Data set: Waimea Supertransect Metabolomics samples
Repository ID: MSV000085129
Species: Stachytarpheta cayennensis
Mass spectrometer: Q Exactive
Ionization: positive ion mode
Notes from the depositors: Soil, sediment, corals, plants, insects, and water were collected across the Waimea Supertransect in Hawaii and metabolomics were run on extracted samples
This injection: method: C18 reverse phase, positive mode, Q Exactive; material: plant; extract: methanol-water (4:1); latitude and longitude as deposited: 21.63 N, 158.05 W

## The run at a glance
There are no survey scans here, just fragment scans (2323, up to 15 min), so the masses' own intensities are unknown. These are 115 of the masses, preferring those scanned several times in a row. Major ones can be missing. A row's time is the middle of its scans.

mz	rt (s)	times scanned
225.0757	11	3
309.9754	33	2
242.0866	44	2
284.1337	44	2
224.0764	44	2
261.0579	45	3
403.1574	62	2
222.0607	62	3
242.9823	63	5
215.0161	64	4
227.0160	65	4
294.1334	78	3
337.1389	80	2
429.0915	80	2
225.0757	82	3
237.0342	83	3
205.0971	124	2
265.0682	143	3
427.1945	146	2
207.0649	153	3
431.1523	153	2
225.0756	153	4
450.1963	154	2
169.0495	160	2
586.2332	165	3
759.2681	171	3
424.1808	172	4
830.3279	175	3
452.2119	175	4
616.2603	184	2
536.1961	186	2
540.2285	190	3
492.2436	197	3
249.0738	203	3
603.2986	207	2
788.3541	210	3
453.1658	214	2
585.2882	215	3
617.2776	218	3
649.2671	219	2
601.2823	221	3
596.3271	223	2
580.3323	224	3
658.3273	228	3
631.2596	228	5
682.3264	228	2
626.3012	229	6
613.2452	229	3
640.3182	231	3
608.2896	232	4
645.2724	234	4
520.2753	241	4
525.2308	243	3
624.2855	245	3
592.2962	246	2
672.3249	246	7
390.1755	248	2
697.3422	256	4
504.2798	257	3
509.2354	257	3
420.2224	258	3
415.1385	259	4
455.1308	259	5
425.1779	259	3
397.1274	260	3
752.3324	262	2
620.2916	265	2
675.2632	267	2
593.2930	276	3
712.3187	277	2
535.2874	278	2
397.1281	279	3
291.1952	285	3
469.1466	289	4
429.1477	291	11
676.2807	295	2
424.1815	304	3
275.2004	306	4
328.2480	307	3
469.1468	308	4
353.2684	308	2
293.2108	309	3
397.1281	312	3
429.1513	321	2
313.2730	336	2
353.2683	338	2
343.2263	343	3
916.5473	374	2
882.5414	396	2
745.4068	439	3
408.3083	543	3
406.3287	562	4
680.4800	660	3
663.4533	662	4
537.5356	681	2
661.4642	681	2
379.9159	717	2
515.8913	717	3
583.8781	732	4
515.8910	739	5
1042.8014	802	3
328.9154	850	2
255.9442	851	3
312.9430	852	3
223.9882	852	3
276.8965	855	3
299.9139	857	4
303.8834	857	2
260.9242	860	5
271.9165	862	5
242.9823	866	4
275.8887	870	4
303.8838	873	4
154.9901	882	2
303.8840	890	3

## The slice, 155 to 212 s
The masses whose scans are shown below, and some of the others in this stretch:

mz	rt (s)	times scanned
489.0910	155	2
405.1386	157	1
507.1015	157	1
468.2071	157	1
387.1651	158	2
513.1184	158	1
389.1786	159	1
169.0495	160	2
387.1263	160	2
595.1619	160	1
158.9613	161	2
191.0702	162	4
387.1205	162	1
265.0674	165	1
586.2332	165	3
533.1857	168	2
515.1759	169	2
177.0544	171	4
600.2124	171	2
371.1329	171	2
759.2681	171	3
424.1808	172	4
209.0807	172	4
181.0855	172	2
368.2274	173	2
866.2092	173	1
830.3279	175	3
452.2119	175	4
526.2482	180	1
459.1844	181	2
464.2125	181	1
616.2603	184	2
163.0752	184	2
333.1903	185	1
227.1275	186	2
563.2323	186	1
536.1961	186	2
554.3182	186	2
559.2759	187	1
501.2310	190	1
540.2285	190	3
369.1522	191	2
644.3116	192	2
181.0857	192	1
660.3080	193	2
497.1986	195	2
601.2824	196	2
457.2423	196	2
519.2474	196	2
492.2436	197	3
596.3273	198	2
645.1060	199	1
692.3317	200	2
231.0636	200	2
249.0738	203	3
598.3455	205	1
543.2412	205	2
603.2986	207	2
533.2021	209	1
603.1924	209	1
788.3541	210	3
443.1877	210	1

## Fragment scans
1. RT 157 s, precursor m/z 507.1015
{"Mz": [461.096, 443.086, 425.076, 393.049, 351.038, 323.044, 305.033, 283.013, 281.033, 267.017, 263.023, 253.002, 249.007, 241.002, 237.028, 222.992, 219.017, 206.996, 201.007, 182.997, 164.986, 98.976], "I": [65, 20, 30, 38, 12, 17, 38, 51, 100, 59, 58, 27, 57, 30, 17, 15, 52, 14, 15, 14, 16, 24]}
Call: Precursor loses CH2O2 to 461.096, CH2O2 + H2O to 443.086, C12H20O10 to 182.997.

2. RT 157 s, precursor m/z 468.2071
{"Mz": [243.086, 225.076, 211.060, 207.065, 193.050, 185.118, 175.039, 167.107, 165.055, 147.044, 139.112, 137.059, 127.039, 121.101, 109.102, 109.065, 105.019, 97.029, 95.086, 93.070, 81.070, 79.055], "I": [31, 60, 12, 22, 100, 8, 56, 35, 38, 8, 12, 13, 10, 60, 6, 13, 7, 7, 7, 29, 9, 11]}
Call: Likely formula C19H30O12 ([M+NH4]+, ion C19H34NO12+).
Peaks:
  243.086 = C11H15O6+
  225.076 = C11H13O5+
  211.060 = C10H11O5+
  207.065 = C11H11O4+
  193.050 = C10H9O4+
  185.118 = C10H17O3+
  175.039 = C10H7O3+
  167.107 = C10H15O2+
  165.055 = C9H9O3+
  147.044 = C9H7O2+
  139.112 = C9H15O+
  137.059 = C8H9O2+
  127.039 = C6H7O3+
  121.101 = C9H13+
  109.102 = C8H13+
  109.065 = C7H9O+
  105.019 = C3H5O4+
  97.029 = C5H5O2+
  95.086 = C7H11+
  93.070 = C7H9+
  81.070 = C6H9+
  79.055 = C6H7+

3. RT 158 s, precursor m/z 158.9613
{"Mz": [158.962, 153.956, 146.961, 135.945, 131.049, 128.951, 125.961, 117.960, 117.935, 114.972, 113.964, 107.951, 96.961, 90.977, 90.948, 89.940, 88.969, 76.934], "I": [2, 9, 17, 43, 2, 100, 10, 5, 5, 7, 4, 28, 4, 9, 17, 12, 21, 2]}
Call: Likely salt cluster ion.

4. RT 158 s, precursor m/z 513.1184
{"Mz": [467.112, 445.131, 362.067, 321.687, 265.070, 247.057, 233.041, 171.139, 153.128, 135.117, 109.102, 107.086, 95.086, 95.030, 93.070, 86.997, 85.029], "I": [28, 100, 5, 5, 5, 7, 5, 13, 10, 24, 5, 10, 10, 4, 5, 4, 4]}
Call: By mass alone: 171.139 C10H19O2+, 153.128 C10H17O+, 135.117 C10H15+, 107.086 C8H11+, 95.086 C7H11+.

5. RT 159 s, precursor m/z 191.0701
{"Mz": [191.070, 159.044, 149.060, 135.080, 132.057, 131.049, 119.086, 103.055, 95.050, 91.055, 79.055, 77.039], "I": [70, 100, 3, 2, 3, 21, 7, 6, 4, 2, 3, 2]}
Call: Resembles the [M+H-H2O]+ spectrum of Sinapyl alcohol (COc1cc(C=CCO)cc(OC)c1O, m/z 193.0859); the precursor differs by -H2. (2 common, 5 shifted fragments) That gives C11H11O3+. Treat the relationship as a lead only.
Peaks:
  191.070 = C11H11O3+ precursor
  159.044 = C10H7O2+ (CH4O lost)
  149.060 = C9H9O2+ (C2H2O lost)
  135.080 = C9H11O+ (C2O2 lost)
  131.049 = C9H7O+ (C2H4O2 lost)
  119.086 = C9H11+ (C2O3 lost)
  103.055 = C8H7+ (C3H4O3 lost)
  95.050 = C6H7O+ (C5H4O2 lost)
  91.055 = C7H7+ (C4H4O3 lost)
  79.055 = C6H7+ (C5H4O3 lost)
  77.039 = C6H5+ (C5H6O3 lost)

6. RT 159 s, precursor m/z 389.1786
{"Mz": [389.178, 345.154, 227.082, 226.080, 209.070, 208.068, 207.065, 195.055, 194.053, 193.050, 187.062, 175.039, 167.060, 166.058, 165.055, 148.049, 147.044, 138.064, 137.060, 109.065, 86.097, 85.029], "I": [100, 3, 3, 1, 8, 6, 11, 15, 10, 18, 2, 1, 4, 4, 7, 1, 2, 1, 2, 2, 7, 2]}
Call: By mass alone: 137.060 C8H9O2+, 109.065 C7H9O+, 86.097 C5H12N+, 85.029 C4H5O2+. Often a marker: 86.097 (leucine or isoleucine immonium); isomers are possible.

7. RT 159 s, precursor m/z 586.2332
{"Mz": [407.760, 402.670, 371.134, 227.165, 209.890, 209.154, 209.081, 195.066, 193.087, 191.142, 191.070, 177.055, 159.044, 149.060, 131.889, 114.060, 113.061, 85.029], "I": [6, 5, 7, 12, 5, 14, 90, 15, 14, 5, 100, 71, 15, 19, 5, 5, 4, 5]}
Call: Likely formula C23H36O16 ([M+NH4]+, ion C23H40NO16+). Class: Prenol lipids.
Peaks:
  227.165 = C13H23O3+
  209.154 = C13H21O2+
  209.081 = C11H13O4+
  195.066 = C10H11O4+
  193.087 = C11H13O3+
  191.070 = C11H11O3+
  177.055 = C10H9O3+
  159.044 = C10H7O2+
  149.060 = C9H9O2+
  85.029 = C4H5O2+
Candidates for C23H36O16 [M+NH4]+, with the chance of each:
  COC(=O)C1=COC(OC2OC(COC3OC(CO)C(O)C(O)C3O)C(O)C(O)C2O)C2C(C)(O)CCC12O: 12%
  COC(=O)C1=COC(OC2OC(COC3OC(CO)C(O)C(O)C3O)C(O)C(O)C2O)C2C(C)C(O)CC12O: 6%
  not listed: 82%

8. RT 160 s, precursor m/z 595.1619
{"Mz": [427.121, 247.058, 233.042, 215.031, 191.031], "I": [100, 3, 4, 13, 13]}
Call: Likely formula C25H32O15 ([M+Na]+, ion C25H32NaO15+).
Peaks:
  427.121 = C17H24NaO11+ (C8H8O4 lost)
  233.042 = C10H10NaO5+
  215.031 = C10H8NaO4+
  191.031 = C8H8NaO4+

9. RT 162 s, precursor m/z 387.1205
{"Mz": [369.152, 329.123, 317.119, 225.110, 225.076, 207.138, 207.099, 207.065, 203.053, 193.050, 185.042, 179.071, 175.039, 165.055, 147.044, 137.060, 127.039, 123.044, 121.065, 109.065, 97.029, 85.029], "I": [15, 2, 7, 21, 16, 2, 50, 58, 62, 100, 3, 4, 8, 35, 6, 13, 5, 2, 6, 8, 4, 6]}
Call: By mass alone: 137.060 C8H9O2+, 121.065 C8H9O+, 109.065 C7H9O+.

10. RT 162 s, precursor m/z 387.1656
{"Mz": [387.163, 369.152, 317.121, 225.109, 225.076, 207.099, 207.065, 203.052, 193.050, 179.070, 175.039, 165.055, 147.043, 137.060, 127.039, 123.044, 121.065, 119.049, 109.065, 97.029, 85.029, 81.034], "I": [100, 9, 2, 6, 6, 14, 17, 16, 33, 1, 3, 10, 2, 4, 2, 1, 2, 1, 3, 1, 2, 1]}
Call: By mass alone: 127.039 C6H7O3+, 121.065 C8H9O+, 109.065 C7H9O+.

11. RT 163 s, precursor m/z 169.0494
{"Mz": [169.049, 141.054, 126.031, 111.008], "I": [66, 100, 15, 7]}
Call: Tentatively 2,6-Dimethoxyquinone, COC1=CC(=O)C=C(OC)C1=O (C8H8O4, [M+H]+). Class: Organooxygen compounds.
Peaks:
  169.049 = C8H9O4+ precursor
  141.054 = C7H9O3+ (CO lost)
  126.031 = C6H6O3+•
  111.008 = C5H3O3+ (C3H6O lost)
Candidates for C8H8O4 [M+H]+, with the chance of each:
  2,6-Dimethoxyquinone, COC1=CC(=O)C=C(OC)C1=O: 66%
  2,5-Dimethoxy-1,4-benzoquinone, COC1=CC(=O)C(OC)=CC1=O: 8%
  4,5-dimethoxycyclohexa-3,5-diene-1,2-dione, COC1=CC(=O)C(=O)C=C1OC: 7%
  3,5-dimethoxycyclohexa-3,5-diene-1,2-dione, COC1=CC(=O)C(=O)C(OC)=C1: 3%
  not listed: 16%

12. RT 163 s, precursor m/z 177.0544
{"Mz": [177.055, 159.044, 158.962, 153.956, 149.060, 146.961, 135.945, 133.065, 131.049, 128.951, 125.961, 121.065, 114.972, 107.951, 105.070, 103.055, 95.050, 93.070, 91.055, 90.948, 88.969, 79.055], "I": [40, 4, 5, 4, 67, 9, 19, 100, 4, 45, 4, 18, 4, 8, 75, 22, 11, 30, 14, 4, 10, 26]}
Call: Ion formula C10H9O3+; adduct and structure open.
Peaks:
  177.055 = C10H9O3+ precursor
  149.060 = C9H9O2+ (CO lost)
  133.065 = C9H9O+ (CO2 lost)
  131.049 = C9H7O+ (CH2O2 lost)
  121.065 = C8H9O+ (C2O2 lost)
  105.070 = C8H9+ (C2O3 lost)
  103.055 = C8H7+ (C2H2O3 lost)
  95.050 = C6H7O+ (C4H2O2 lost)
  93.070 = C7H9+ (C3O3 lost)
  91.055 = C7H7+ (C3H2O3 lost)
  79.055 = C6H7+ (C4H2O3 lost)

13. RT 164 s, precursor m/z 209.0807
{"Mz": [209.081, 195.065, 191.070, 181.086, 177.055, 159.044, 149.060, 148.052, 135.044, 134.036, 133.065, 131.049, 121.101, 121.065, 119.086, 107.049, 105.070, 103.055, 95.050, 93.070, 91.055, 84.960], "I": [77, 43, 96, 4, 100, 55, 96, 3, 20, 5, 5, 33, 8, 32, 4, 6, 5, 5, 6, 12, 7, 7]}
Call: Ion formula C11H13O4+; adduct and structure open.
Peaks:
  209.081 = C11H13O4+ precursor
  195.065 = C10H11O4+ (CH2 lost)
  191.070 = C11H11O3+ (H2O lost)
  177.055 = C10H9O3+ (CH4O lost)
  159.044 = C10H7O2+
  149.060 = C9H9O2+ (C2H4O2 lost)
  135.044 = C8H7O2+ (C3H6O2 lost)
  133.065 = C9H9O+ (C2H4O3 lost)
  131.049 = C9H7O+ (C2H6O3 lost)
  121.101 = C9H13+ (C2O4 lost)
  121.065 = C8H9O+ (C3H4O3 lost)
  107.049 = C7H7O+ (C4H6O3 lost)
  105.070 = C8H9+ (C3H4O4 lost)
  103.055 = C8H7+ (C3H6O4 lost)
  95.050 = C6H7O+ (C5H6O3 lost)
  93.070 = C7H9+ (C4H4O4 lost)
  91.055 = C7H7+ (C4H6O4 lost)

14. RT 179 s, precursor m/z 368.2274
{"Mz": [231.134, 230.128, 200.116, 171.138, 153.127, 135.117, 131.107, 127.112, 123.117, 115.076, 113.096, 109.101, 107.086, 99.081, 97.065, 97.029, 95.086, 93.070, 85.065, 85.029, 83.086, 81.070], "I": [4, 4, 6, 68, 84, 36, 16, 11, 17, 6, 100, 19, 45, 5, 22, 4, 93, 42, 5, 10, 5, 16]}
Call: Likely formula C16H30O8 ([M+NH4]+, ion C16H34NO8+). A better scan would help confirm this.
Peaks:
  171.138 = C10H19O2+ (C6H15NO6 lost)
  153.127 = C10H17O+
  135.117 = C10H15+
  131.107 = C7H15O2+
  127.112 = C8H15O+
  123.117 = C9H15+
  115.076 = C6H11O2+
  113.096 = C7H13O+
  109.101 = C8H13+
  107.086 = C8H11+
  99.081 = C6H11O+
  97.065 = C6H9O+
  95.086 = C7H11+
  93.070 = C7H9+
  85.065 = C5H9O+
  85.029 = C4H5O2+
  83.086 = C6H11+
  81.070 = C6H9+

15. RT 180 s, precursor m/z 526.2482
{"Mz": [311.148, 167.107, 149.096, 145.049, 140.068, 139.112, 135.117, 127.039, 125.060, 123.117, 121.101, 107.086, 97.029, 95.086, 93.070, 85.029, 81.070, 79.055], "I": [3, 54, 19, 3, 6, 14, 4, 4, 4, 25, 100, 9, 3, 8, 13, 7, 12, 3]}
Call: [M+NH4]+ of C22H36O13; a weak lead is CC(=CCOC1OC(CO)C(O)C(O)C1O)CCC=C(C)C(=O)OC1OC(CO)C(O)C(O)C1O or something close to it.
Peaks:
  167.107 = C10H15O2+
  149.096 = C10H13O+
  139.112 = C9H15O+
  127.039 = C6H7O3+
  125.060 = C7H9O2+
  123.117 = C9H15+
  121.101 = C9H13+
  107.086 = C8H11+
  95.086 = C7H11+
  93.070 = C7H9+
  85.029 = C4H5O2+
  81.070 = C6H9+
Candidates for C22H36O13 [M+NH4]+, with the chance of each:
  CC(=CCOC1OC(CO)C(O)C(O)C1O)CCC=C(C)C(=O)OC1OC(CO)C(O)C(O)C1O: 20%
  6-O-Oleuropeoylsucrose, CC(C)(O)C1CC=C(C(=O)OCC2OC(OC3(CO)OC(CO)C(O)C3O)C(O)C(O)C2O)CC1: 3%
  not listed: 77%

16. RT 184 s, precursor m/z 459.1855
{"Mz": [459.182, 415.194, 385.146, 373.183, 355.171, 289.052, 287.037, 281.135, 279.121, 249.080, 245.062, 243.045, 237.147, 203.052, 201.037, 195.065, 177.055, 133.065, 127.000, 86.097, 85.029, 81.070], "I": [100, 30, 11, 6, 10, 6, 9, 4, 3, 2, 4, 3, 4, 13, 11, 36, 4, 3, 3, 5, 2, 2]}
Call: By mass alone: 85.029 C4H5O2+, 81.070 C6H9+.

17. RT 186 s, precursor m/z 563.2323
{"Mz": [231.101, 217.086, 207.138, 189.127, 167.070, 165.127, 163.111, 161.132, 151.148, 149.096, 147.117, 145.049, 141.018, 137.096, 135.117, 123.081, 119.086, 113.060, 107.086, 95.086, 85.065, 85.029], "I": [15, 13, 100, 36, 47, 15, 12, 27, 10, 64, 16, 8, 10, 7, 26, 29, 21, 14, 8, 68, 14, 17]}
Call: Likely formula C25H38O14 ([M+H]+, ion C25H39O14+).
Peaks:
  231.101 = C14H15O3+
  217.086 = C13H13O3+
  207.138 = C13H19O2+
  189.127 = C13H17O+
  167.070 = C9H11O3+
  165.127 = C11H17O+
  163.111 = C11H15O+
  161.132 = C12H17+
  151.148 = C11H19+
  149.096 = C10H13O+
  147.117 = C11H15+
  145.049 = C6H9O4+
  141.018 = C6H5O4+
  137.096 = C9H13O+
  135.117 = C10H15+
  123.081 = C8H11O+
  119.086 = C9H11+
  113.060 = C6H9O2+
  107.086 = C8H11+
  95.086 = C7H11+
  85.065 = C5H9O+
  85.029 = C4H5O2+

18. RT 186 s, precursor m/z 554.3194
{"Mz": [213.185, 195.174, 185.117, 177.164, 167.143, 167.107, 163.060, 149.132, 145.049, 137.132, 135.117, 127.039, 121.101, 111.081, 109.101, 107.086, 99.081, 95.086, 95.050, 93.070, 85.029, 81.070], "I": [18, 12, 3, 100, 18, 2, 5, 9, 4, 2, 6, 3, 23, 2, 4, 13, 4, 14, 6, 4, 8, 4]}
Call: Tentative formulas, best first: C29H45N3NaO6+ 0.11. By mass alone: 167.143 C11H19O+, 163.060 C6H11O5+, 149.132 C11H17+, 135.117 C10H15+, 121.101 C9H13+, 107.086 C8H11+, 95.086 C7H11+, 95.050 C6H7O+, 85.029 C4H5O2+.

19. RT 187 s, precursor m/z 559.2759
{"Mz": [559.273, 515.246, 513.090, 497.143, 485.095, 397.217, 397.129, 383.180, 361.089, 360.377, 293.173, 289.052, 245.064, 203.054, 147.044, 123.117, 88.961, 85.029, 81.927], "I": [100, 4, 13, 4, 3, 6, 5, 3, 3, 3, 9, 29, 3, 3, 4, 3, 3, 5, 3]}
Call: By mass alone: 123.117 C9H15+, 85.029 C4H5O2+.

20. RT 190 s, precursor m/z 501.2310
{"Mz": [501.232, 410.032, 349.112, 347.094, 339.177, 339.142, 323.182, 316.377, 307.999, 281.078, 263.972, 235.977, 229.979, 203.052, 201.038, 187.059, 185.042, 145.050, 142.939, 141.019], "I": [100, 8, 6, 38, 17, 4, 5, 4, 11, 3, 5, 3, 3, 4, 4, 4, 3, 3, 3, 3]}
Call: By mass alone: 145.050 C6H9O4+, 141.019 C6H5O4+.

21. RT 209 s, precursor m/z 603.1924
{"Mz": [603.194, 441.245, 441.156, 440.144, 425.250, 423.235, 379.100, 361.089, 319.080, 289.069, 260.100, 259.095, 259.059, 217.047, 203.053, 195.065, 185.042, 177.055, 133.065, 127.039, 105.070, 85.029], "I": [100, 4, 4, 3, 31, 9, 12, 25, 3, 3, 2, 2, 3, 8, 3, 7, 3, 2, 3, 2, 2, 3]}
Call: By mass alone: 127.039 C6H7O3+.

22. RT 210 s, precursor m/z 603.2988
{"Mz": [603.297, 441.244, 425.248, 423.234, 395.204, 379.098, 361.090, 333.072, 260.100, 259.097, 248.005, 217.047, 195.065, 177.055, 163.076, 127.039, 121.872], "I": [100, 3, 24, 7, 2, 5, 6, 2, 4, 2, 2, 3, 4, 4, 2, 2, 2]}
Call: Ion formula C27H48NaO13+; adduct and structure open. A better scan would help confirm this.

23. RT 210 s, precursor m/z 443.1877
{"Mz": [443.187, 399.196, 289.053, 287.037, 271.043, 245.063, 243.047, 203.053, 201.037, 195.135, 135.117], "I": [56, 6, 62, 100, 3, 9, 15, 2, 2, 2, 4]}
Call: Ion formula probably C19H32NaO10+. A better scan would help confirm this.
Peaks:
  443.187 = C19H32NaO10+ precursor
  289.053 = C9H14NaO9+ (C10H18O lost)
  287.037 = C9H12NaO9+ (C10H20O lost)
  245.063 = C8H14NaO7+ (C11H18O3 lost)
  243.047 = C8H12NaO7+

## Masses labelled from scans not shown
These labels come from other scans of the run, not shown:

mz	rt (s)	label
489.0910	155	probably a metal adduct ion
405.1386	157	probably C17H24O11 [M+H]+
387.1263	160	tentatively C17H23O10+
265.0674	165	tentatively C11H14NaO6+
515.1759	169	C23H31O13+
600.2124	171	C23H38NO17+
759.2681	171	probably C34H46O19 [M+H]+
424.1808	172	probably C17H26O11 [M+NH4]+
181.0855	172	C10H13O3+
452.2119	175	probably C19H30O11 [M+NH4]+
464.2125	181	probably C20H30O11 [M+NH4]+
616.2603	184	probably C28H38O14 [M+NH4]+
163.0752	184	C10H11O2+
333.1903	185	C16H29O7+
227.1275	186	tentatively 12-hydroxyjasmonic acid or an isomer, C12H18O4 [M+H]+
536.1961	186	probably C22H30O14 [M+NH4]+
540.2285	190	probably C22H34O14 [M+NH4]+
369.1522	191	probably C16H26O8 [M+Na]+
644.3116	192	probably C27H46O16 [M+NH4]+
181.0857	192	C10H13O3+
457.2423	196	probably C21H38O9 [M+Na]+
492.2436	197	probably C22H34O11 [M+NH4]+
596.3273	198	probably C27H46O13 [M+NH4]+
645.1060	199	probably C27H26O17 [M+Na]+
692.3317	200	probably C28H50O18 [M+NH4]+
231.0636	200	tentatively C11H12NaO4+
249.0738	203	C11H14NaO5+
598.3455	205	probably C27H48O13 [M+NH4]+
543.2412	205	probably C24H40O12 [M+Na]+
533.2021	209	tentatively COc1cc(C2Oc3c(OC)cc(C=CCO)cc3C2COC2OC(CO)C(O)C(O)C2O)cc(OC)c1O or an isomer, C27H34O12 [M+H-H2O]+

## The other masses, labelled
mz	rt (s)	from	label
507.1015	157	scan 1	unlabelled
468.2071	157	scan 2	probably C19H30O12 [M+NH4]+
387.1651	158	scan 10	unlabelled
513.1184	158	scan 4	unlabelled
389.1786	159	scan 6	unlabelled
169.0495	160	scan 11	tentatively 2,6-Dimethoxyquinone, C8H8O4 [M+H]+
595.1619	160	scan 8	probably C25H32O15 [M+Na]+
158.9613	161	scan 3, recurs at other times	probably a salt cluster ion (perhaps background, or a peak's tail)
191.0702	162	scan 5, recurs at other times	C11H11O3+ (perhaps background, or a peak's tail)
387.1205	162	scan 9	unlabelled
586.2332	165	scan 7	probably C23H36O16 [M+NH4]+
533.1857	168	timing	probably [M+H-2H2O]+ of the molecule that gives 586.2332 (C23H36O16)
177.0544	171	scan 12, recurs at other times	C10H9O3+ (perhaps background, or a peak's tail)
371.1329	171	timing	probably [M+H-2H2O]+ of the molecule that gives 424.1808 (C17H26O11)
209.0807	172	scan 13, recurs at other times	C11H13O4+ (perhaps background, or a peak's tail)
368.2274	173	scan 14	probably C16H30O8 [M+NH4]+
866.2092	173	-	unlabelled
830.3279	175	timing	probably [2M+NH4]+ of the molecule that gives 424.1808 (C17H26O11)
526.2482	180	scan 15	tentatively CC(=CCOC1OC(CO)C(O)C(O)C1O)CCC=C(C)C(=O)OC1OC(CO)C(O)C(O)C1O or an isomer, C22H36O13 [M+NH4]+
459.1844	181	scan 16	unlabelled
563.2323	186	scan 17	probably C25H38O14 [M+H]+
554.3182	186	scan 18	unlabelled
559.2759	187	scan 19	unlabelled
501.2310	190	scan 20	unlabelled
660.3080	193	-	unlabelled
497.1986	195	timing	probably [M+Na]+ of the molecule that gives 492.2436 (C22H34O11)
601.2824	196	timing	probably [M+Na]+ of the molecule that gives 596.3273 (C27H46O13)
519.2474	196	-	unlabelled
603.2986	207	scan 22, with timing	probably [M+Na]+ of the molecule that gives 598.3455 (C27H48O13)
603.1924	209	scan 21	unlabelled
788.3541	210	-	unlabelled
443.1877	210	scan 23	tentatively C19H32NaO10+

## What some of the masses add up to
- At 165 s, 2 masses probably come from one molecule, C23H36O16: 586.2332 [M+NH4]+ and 533.1857 [M+H-2H2O]+.
- At 172 s, 3 masses probably come from one molecule, C17H26O11: 424.1808 [M+NH4]+, 371.1329 [M+H-2H2O]+ and 830.3279 [2M+NH4]+.
- At 197 s, 2 masses probably come from one molecule, C22H34O11: 492.2436 [M+NH4]+ and 497.1986 [M+Na]+.
- At 198 s, 2 masses probably come from one molecule, C27H46O13: 596.3273 [M+NH4]+ and 601.2824 [M+Na]+.
- At 205 s, 2 masses probably come from one molecule, C27H48O13: 598.3455 [M+NH4]+ and 603.2986 [M+Na]+.